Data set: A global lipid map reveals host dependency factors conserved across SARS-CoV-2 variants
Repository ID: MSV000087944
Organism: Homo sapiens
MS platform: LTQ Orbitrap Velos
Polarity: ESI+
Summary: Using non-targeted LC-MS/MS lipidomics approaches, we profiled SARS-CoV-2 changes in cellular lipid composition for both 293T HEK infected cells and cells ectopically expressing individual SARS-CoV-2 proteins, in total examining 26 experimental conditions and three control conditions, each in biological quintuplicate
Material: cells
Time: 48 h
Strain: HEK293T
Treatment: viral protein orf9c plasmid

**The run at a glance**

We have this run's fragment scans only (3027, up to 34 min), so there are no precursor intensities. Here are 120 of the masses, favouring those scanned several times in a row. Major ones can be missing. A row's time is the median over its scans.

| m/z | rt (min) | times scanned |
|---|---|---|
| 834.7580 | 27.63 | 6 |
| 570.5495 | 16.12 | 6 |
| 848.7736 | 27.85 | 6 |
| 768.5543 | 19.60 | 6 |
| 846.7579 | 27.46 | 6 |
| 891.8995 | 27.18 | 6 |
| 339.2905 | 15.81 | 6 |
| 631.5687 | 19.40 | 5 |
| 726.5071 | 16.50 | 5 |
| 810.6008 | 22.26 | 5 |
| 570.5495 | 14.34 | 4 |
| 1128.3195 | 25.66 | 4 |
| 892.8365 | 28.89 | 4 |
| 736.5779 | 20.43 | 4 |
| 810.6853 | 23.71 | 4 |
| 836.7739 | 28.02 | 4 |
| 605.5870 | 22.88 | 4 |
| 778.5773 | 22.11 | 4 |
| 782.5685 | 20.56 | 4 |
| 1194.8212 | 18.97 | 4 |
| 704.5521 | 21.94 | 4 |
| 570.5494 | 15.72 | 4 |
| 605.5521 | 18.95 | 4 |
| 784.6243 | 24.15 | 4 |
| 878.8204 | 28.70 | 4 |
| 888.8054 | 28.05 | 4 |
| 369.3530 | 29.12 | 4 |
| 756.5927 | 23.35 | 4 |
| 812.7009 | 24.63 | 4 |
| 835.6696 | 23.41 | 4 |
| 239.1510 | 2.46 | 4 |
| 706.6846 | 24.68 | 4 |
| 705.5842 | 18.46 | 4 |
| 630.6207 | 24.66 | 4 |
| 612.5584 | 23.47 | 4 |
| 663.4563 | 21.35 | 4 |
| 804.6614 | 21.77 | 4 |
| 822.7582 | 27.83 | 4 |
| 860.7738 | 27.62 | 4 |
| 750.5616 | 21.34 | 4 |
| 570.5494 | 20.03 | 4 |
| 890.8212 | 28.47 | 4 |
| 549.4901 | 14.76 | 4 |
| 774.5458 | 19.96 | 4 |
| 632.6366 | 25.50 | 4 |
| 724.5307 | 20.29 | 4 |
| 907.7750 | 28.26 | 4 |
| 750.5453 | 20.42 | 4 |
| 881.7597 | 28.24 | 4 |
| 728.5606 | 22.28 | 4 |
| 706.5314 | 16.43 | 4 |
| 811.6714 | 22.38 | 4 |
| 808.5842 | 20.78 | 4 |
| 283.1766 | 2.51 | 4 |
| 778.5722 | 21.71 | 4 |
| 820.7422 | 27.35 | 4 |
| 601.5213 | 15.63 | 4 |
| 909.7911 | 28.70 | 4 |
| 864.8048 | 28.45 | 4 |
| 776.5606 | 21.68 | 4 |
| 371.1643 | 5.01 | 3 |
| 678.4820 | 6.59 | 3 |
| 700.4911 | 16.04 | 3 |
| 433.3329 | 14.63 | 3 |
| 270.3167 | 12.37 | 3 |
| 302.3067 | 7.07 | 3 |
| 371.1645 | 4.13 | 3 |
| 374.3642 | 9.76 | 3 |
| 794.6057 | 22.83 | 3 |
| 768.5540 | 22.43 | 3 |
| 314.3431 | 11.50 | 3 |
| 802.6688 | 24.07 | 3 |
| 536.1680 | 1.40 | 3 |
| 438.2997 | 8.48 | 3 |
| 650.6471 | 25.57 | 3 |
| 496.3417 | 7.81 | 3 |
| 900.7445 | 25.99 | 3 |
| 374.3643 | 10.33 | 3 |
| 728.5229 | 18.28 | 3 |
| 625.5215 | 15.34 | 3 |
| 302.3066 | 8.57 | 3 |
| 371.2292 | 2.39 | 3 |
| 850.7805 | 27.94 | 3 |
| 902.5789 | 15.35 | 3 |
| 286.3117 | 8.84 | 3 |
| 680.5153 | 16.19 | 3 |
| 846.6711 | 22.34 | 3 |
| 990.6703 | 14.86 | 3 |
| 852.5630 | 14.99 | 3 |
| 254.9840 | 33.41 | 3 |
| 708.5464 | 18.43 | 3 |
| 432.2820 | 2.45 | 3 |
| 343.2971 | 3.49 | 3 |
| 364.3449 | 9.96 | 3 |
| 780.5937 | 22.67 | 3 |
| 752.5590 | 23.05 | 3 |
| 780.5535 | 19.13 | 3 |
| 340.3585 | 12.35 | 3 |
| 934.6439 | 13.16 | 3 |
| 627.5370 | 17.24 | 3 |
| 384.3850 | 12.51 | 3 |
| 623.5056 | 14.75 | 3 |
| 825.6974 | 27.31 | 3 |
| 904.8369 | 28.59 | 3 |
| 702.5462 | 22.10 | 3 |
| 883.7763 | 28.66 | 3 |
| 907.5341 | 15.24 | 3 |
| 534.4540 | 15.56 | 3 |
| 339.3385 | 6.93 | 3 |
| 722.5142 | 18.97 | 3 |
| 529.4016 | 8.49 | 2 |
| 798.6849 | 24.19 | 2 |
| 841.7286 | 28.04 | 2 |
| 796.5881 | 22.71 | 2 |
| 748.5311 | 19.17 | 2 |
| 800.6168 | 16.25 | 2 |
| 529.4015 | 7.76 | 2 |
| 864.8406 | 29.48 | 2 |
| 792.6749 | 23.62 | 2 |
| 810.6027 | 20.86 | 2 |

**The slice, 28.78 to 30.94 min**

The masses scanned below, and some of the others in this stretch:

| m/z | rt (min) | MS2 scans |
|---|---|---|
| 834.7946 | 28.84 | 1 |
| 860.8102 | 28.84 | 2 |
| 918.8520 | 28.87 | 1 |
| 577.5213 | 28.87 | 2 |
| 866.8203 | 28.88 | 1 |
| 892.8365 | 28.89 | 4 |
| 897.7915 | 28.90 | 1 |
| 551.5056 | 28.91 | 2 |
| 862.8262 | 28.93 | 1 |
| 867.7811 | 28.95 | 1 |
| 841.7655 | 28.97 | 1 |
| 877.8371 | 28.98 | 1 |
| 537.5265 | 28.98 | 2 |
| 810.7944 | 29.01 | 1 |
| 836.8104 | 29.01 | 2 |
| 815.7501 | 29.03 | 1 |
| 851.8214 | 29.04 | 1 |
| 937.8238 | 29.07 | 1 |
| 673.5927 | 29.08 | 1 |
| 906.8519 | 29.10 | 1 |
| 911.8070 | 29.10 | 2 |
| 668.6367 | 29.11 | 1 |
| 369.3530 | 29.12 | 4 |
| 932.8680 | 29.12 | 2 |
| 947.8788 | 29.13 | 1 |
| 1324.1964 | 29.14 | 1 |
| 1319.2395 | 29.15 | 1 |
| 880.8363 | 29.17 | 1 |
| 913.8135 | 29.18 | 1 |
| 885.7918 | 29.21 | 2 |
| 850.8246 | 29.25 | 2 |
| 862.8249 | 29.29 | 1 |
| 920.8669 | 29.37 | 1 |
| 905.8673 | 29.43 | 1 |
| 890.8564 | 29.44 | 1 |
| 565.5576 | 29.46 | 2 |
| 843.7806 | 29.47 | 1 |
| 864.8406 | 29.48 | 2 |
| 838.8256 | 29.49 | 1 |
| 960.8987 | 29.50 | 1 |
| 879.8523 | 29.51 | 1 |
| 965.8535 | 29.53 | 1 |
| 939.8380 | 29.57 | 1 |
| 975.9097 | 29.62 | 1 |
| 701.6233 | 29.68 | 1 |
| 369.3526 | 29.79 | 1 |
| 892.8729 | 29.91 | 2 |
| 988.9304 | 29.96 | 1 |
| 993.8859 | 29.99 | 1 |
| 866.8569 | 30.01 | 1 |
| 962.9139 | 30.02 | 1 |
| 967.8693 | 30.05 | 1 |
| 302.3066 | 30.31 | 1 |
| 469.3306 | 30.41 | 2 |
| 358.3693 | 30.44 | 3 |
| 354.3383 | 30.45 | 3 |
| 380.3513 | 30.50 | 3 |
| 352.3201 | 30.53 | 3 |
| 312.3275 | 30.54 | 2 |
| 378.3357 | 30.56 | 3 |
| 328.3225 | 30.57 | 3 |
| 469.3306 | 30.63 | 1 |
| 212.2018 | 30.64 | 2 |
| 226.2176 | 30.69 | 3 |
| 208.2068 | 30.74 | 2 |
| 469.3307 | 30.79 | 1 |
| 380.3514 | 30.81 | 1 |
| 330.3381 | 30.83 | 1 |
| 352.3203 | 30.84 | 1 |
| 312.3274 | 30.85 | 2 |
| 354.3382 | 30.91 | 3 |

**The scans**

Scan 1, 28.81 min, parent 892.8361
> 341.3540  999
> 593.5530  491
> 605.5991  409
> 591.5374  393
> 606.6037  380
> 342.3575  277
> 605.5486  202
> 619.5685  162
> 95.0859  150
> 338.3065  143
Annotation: Level 3: TG 53:1 | C56H106O6 | [M+NH4]+.
Assigned peaks:
95.0859 = C7H11+
338.3065 = C21H40NO2+
591.5374 = C38H71O4+
593.5530 = C38H73O4+
619.5685 = C40H75O4+

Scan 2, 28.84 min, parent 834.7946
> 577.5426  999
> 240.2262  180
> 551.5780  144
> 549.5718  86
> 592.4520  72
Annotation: Best ion formula, uncertain: C53H104NO5+. This scan alone may not settle the call.

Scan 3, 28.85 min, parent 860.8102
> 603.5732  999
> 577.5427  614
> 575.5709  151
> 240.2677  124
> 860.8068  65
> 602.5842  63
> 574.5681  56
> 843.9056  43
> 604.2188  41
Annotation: Best ion formula, uncertain: C55H106NO5+.
Assigned peaks:
603.5732 = C40H75O3+
860.8068 = C55H106NO5+ precursor

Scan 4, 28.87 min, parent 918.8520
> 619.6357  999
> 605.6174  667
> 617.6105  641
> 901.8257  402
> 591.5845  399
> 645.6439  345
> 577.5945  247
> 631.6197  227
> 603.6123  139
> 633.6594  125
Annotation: Best ion formula, uncertain: C58H112NO6+.

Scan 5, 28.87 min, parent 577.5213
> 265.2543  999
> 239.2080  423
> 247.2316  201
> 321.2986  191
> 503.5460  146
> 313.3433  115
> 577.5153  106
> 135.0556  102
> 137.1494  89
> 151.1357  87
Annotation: Best ion formula, uncertain: C37H69O4+.

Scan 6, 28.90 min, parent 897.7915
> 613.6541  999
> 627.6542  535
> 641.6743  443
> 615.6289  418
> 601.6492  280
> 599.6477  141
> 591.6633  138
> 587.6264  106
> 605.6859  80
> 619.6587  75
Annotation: Comes out with scan 1, and together they fit one molecule, C56H106O6, as [M+NH4]+ there and [M+Na]+ here. The ion is then C56H106NaO6+.

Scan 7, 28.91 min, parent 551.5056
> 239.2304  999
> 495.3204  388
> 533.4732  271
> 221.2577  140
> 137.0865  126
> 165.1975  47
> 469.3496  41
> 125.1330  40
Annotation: Composition C35H67O4+; not identified further. This scan alone may not settle the call.

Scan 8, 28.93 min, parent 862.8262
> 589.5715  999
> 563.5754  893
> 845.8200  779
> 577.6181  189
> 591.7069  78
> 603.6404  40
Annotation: Best ion formula, uncertain: C55H108NO5+.

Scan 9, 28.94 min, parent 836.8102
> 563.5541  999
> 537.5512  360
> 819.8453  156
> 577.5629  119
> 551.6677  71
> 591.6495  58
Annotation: Best ion formula, uncertain: C53H106NO5+. This scan alone may not settle the call. Much of the strong signal is not assigned to this ion.

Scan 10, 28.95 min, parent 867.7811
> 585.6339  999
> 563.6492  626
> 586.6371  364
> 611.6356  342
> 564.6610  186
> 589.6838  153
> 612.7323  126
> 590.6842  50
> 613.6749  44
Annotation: Best ion formula, uncertain: C55H104NaO5+. Another ion of the same compound would help confirm this.

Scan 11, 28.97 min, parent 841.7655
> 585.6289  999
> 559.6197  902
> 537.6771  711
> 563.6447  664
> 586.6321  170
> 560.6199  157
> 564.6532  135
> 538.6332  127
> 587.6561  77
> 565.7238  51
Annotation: Best ion formula, uncertain: C53H102NaO5+. Another ion of the same compound would help confirm this.

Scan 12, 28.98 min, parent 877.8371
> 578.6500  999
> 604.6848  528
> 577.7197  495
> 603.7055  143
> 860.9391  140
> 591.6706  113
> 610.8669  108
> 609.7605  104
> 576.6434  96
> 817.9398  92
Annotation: Best ion formula, uncertain: C55H109N2O5+. This scan alone may not settle the call.

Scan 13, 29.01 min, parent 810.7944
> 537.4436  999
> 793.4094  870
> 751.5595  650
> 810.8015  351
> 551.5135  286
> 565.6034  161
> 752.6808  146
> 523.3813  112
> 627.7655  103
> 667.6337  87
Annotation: Best ion formula, uncertain: C51H104NO5+. Much of the strong signal is not assigned to this ion.

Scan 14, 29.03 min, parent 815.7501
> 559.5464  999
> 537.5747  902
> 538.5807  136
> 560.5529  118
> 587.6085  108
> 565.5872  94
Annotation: Best ion formula, uncertain: C51H100NaO5+. Another ion of the same compound would help confirm this.

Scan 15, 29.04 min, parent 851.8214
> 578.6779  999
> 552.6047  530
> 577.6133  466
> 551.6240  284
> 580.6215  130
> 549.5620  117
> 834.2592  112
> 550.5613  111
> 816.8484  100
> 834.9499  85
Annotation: Best ion formula, uncertain: C53H107N2O5+. This scan alone may not settle the call.

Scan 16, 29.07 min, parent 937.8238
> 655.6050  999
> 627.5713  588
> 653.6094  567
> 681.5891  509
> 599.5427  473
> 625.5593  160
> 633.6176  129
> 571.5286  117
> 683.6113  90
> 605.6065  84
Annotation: Best ion formula, uncertain: C59H110NaO6+.
Assigned peaks:
599.5427 = C40H71O3+
605.6065 = C44H77+
625.5593 = C42H73O3+
627.5713 = C40H76NaO3+
633.6176 = C40H82NaO3+
653.6094 = C41H81O5+

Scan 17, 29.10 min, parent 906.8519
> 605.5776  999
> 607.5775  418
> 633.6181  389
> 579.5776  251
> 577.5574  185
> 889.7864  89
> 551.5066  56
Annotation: Best ion formula, uncertain: C57H112NO6+.
Assigned peaks:
551.5066 = C35H67O4+
577.5574 = C38H73O3+

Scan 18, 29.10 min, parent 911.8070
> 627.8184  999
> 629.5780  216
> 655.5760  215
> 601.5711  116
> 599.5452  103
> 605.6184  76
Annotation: Composition C57H108NaO6+; not identified further. This scan alone may not settle the call. Much of the strong signal is not assigned to this ion.

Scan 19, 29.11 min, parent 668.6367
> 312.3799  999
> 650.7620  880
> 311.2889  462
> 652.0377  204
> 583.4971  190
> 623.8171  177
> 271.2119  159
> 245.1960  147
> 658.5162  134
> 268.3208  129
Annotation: Best ion formula, uncertain: C45H82NO2+. This scan alone may not settle the call.

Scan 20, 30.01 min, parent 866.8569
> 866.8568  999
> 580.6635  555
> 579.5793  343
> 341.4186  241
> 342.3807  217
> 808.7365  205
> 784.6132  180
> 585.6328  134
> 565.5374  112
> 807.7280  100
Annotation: Best ion formula, uncertain: C55H112NO5+. This scan alone may not settle the call.

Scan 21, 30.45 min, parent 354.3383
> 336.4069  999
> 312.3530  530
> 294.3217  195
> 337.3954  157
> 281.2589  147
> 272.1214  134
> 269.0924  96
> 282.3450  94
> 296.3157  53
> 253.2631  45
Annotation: Best ion formula, uncertain: C22H44NO2+. This scan alone may not settle the call. Much of the strong signal is not assigned to this ion.

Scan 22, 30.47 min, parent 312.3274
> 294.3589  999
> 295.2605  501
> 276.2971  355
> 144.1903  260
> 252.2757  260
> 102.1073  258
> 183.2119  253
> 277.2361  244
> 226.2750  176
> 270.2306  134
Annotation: Best ion formula, uncertain: C20H42NO+. This scan alone may not settle the call. Much of the strong signal is not assigned to this ion.

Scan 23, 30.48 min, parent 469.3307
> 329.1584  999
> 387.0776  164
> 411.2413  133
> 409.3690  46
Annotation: Best ion formula, uncertain: C28H46NaO4+. This scan alone may not settle the call. Much of the strong signal is not assigned to this ion.

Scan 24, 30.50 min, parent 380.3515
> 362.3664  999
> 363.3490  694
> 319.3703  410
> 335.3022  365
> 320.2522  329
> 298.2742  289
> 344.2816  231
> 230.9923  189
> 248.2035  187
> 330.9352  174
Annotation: Best ion formula, uncertain: C22H47NNaO2+. Another ion of the same compound would help confirm this.

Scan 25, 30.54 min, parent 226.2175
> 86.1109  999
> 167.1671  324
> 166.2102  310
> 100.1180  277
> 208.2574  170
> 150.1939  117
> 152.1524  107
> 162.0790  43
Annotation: Best ion formula, uncertain: C14H28NO+. This scan alone may not settle the call. Much of the strong signal is not assigned to this ion.

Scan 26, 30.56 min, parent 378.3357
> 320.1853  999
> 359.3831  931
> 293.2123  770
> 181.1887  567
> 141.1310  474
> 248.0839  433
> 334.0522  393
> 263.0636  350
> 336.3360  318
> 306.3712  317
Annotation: Best ion formula, uncertain: C22H45NNaO2+. Another ion of the same compound would help confirm this. Much of the strong signal is not assigned to this ion.

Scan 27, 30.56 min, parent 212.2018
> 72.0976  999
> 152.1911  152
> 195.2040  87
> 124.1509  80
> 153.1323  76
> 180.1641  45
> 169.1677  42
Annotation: Best ion formula, uncertain: C13H26NO+. Much of the strong signal is not assigned to this ion.

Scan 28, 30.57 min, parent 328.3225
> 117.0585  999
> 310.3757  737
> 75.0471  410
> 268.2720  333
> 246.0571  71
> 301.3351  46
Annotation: Best ion formula, uncertain: C20H42NO2+. Much of the strong signal is not assigned to this ion.

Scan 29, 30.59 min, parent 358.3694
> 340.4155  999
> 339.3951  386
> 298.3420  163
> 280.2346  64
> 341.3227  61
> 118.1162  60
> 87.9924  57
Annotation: Best ion formula, uncertain: C22H48NO2+. Much of the strong signal is not assigned to this ion.

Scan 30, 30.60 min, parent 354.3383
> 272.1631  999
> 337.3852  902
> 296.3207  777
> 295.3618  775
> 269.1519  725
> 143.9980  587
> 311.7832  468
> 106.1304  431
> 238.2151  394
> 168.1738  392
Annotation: Best ion formula, uncertain: C22H44NO2+. Much of the strong signal is not assigned to this ion.

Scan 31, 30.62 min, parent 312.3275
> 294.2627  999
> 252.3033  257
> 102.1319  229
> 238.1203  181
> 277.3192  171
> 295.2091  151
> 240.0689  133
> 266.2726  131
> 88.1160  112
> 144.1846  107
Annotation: Best ion formula, uncertain: C20H42NO+. This scan alone may not settle the call. Much of the strong signal is not assigned to this ion.

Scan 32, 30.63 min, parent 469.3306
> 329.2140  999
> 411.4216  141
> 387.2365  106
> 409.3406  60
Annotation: Best ion formula, uncertain: C28H46NaO4+.

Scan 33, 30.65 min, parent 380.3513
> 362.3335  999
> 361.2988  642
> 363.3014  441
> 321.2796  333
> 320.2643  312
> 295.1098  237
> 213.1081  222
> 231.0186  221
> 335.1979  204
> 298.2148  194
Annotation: Best ion formula, uncertain: C22H47NNaO2+. Another ion of the same compound would help confirm this. Much of the strong signal is not assigned to this ion.

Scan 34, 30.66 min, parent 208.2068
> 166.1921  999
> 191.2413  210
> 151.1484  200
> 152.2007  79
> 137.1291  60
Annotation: Best ion formula, uncertain: C14H26N+. Much of the strong signal is not assigned to this ion.

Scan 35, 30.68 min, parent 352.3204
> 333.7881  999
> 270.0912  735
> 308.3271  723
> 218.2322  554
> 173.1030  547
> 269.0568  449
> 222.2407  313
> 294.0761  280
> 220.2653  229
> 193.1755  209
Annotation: Best ion formula, uncertain: C20H43NNaO2+. Another ion of the same compound would help confirm this. Much of the strong signal is not assigned to this ion.

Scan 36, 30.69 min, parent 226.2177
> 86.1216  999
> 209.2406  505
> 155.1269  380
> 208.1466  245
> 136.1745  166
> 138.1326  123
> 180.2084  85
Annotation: Best ion formula, uncertain: C14H28NO+. This scan alone may not settle the call. Much of the strong signal is not assigned to this ion.

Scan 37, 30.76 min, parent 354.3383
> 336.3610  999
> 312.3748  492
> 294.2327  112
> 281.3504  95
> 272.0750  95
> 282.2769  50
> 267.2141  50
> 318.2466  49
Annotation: Best ion formula, uncertain: C22H44NO2+. This scan alone may not settle the call. Much of the strong signal is not assigned to this ion.

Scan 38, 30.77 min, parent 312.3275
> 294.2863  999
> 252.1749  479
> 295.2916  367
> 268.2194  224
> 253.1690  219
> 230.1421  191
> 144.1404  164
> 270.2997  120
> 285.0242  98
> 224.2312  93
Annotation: Best ion formula, uncertain: C20H42NO+. This scan alone may not settle the call. Much of the strong signal is not assigned to this ion.

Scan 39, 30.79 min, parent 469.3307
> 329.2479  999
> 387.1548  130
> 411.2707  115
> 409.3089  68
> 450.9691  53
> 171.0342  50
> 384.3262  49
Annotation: Best ion formula, uncertain: C28H46NaO4+. This scan alone may not settle the call.
Assigned peaks:
329.2479 = C22H33O2+
409.3089 = C26H42NaO2+ (C2H4O2 lost)

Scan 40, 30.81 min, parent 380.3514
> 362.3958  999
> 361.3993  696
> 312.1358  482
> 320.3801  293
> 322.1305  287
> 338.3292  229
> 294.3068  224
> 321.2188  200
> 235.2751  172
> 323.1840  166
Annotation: Composition C22H47NNaO2+; not identified further. Another ion of the same compound would help confirm this. Much of the strong signal is not assigned to this ion.

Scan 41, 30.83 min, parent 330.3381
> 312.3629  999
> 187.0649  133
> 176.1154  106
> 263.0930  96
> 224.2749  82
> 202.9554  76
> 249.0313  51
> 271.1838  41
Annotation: Best ion formula, uncertain: C20H44NO2+. Much of the strong signal is not assigned to this ion.

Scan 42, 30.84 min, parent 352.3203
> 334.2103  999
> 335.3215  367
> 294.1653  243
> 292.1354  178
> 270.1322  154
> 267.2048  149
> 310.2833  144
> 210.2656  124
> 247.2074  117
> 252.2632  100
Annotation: Best ion formula, uncertain: C20H43NNaO2+. Another ion of the same compound would help confirm this. Much of the strong signal is not assigned to this ion.

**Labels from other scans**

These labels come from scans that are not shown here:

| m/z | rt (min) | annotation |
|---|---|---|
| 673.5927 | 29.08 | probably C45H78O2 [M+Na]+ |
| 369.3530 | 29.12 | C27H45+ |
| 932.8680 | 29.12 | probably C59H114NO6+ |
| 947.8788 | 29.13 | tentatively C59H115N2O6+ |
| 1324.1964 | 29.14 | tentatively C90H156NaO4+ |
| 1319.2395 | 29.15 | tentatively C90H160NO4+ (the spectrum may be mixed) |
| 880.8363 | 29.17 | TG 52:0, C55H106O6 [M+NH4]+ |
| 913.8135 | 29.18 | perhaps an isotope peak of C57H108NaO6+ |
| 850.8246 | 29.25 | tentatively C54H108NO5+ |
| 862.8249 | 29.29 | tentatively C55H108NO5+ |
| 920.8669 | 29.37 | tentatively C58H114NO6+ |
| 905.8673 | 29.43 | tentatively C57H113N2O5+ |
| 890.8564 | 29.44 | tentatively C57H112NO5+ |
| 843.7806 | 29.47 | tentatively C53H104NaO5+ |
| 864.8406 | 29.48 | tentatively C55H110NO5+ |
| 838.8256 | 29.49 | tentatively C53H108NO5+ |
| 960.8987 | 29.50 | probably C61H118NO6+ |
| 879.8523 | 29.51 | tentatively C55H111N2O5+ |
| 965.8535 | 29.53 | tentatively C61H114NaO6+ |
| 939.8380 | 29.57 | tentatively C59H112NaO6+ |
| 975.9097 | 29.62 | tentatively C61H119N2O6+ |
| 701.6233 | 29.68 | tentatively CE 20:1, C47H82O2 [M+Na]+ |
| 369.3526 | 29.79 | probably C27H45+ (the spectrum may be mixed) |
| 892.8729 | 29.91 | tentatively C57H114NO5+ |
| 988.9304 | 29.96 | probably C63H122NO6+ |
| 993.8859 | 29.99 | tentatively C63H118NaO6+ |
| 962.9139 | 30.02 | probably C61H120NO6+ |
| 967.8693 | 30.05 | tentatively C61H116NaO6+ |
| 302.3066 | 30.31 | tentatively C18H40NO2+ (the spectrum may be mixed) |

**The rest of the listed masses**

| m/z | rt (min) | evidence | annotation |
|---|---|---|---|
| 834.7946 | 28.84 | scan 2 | tentatively C53H104NO5+ |
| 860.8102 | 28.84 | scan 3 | tentatively C55H106NO5+ |
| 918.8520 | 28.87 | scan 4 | tentatively C58H112NO6+ |
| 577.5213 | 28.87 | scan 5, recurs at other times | tentatively C37H69O4+ (perhaps background, or a peak's tail) |
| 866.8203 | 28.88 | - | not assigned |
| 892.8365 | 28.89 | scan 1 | TG 53:1, C56H106O6 [M+NH4]+ |
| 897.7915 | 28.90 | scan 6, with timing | probably [M+Na]+ of the molecule that gives 892.8365 (TG 53:1) |
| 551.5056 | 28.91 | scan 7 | probably C35H67O4+ |
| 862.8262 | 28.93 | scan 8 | tentatively C55H108NO5+ |
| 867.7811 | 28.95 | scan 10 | tentatively C55H104NaO5+ |
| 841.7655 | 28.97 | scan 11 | tentatively C53H102NaO5+ |
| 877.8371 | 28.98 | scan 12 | tentatively C55H109N2O5+ |
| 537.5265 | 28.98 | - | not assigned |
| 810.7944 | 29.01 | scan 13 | tentatively C51H104NO5+ (the spectrum may be mixed) |
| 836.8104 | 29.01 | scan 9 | tentatively C53H106NO5+ (the spectrum may be mixed) |
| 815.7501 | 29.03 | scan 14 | tentatively C51H100NaO5+ |
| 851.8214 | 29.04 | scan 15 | tentatively C53H107N2O5+ |
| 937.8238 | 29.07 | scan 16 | tentatively C59H110NaO6+ |
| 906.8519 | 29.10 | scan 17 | tentatively C57H112NO6+ |
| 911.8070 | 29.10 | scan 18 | probably C57H108NaO6+ (the spectrum may be mixed) |
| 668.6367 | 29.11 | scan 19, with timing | probably [M+NH4]+ of the molecule that gives 673.5927 (C45H78O2) |
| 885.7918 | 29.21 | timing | probably [M+Na]+ of the molecule that gives 880.8363 (TG 52:0) |
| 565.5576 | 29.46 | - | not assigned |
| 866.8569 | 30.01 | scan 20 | tentatively C55H112NO5+ |
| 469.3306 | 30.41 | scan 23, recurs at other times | tentatively C28H46NaO4+ (the spectrum may be mixed) (perhaps background, or a peak's tail) |
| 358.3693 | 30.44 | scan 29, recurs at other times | tentatively C22H48NO2+ (the spectrum may be mixed) (perhaps background, or a peak's tail) |
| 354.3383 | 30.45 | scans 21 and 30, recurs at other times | tentatively C22H44NO2+ (the spectrum may be mixed) (perhaps background, or a peak's tail) |
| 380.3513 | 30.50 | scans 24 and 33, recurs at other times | tentatively C22H47NNaO2+ (perhaps background, or a peak's tail) |
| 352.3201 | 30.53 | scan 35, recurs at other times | tentatively C20H43NNaO2+ (the spectrum may be mixed) (perhaps background, or a peak's tail) |
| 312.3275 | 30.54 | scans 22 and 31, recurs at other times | tentatively C20H42NO+ (the spectrum may be mixed) (perhaps background, or a peak's tail) |
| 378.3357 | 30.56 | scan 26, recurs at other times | tentatively C22H45NNaO2+ (the spectrum may be mixed) (perhaps background, or a peak's tail) |
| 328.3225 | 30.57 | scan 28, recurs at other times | tentatively C20H42NO2+ (the spectrum may be mixed) (perhaps background, or a peak's tail) |
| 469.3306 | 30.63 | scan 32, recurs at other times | tentatively C28H46NaO4+ (perhaps background, or a peak's tail) |
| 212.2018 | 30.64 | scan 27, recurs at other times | tentatively C13H26NO+ (the spectrum may be mixed) (perhaps background, or a peak's tail) |
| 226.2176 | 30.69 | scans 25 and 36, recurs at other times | tentatively C14H28NO+ (the spectrum may be mixed) (perhaps background, or a peak's tail) |
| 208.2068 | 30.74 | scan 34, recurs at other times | tentatively C14H26N+ (the spectrum may be mixed) (perhaps background, or a peak's tail) |
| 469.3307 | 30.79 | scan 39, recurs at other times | tentatively C28H46NaO4+ (perhaps background, or a peak's tail) |
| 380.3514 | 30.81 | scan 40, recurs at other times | probably C22H47NNaO2+ (the spectrum may be mixed) (perhaps background, or a peak's tail) |
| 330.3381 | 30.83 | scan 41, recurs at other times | tentatively C20H44NO2+ (the spectrum may be mixed) (perhaps background, or a peak's tail) |
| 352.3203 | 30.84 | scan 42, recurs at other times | tentatively C20H43NNaO2+ (the spectrum may be mixed) (perhaps background, or a peak's tail) |
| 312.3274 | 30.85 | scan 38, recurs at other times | tentatively C20H42NO+ (the spectrum may be mixed) (perhaps background, or a peak's tail) |
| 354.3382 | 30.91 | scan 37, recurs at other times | tentatively C22H44NO2+ (the spectrum may be mixed) (perhaps background, or a peak's tail) |

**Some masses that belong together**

- At 28.89 min, 2 masses probably come from one molecule, TG 53:1 (C56H106O6): 892.8365 [M+NH4]+ and 897.7915 [M+Na]+.
- At 29.08 min, 2 masses probably come from one molecule, C45H78O2: 673.5927 [M+Na]+ and 668.6367 [M+NH4]+.
- At 29.17 min, 2 masses probably come from one molecule, TG 52:0 (C55H106O6): 880.8363 [M+NH4]+ and 885.7918 [M+Na]+.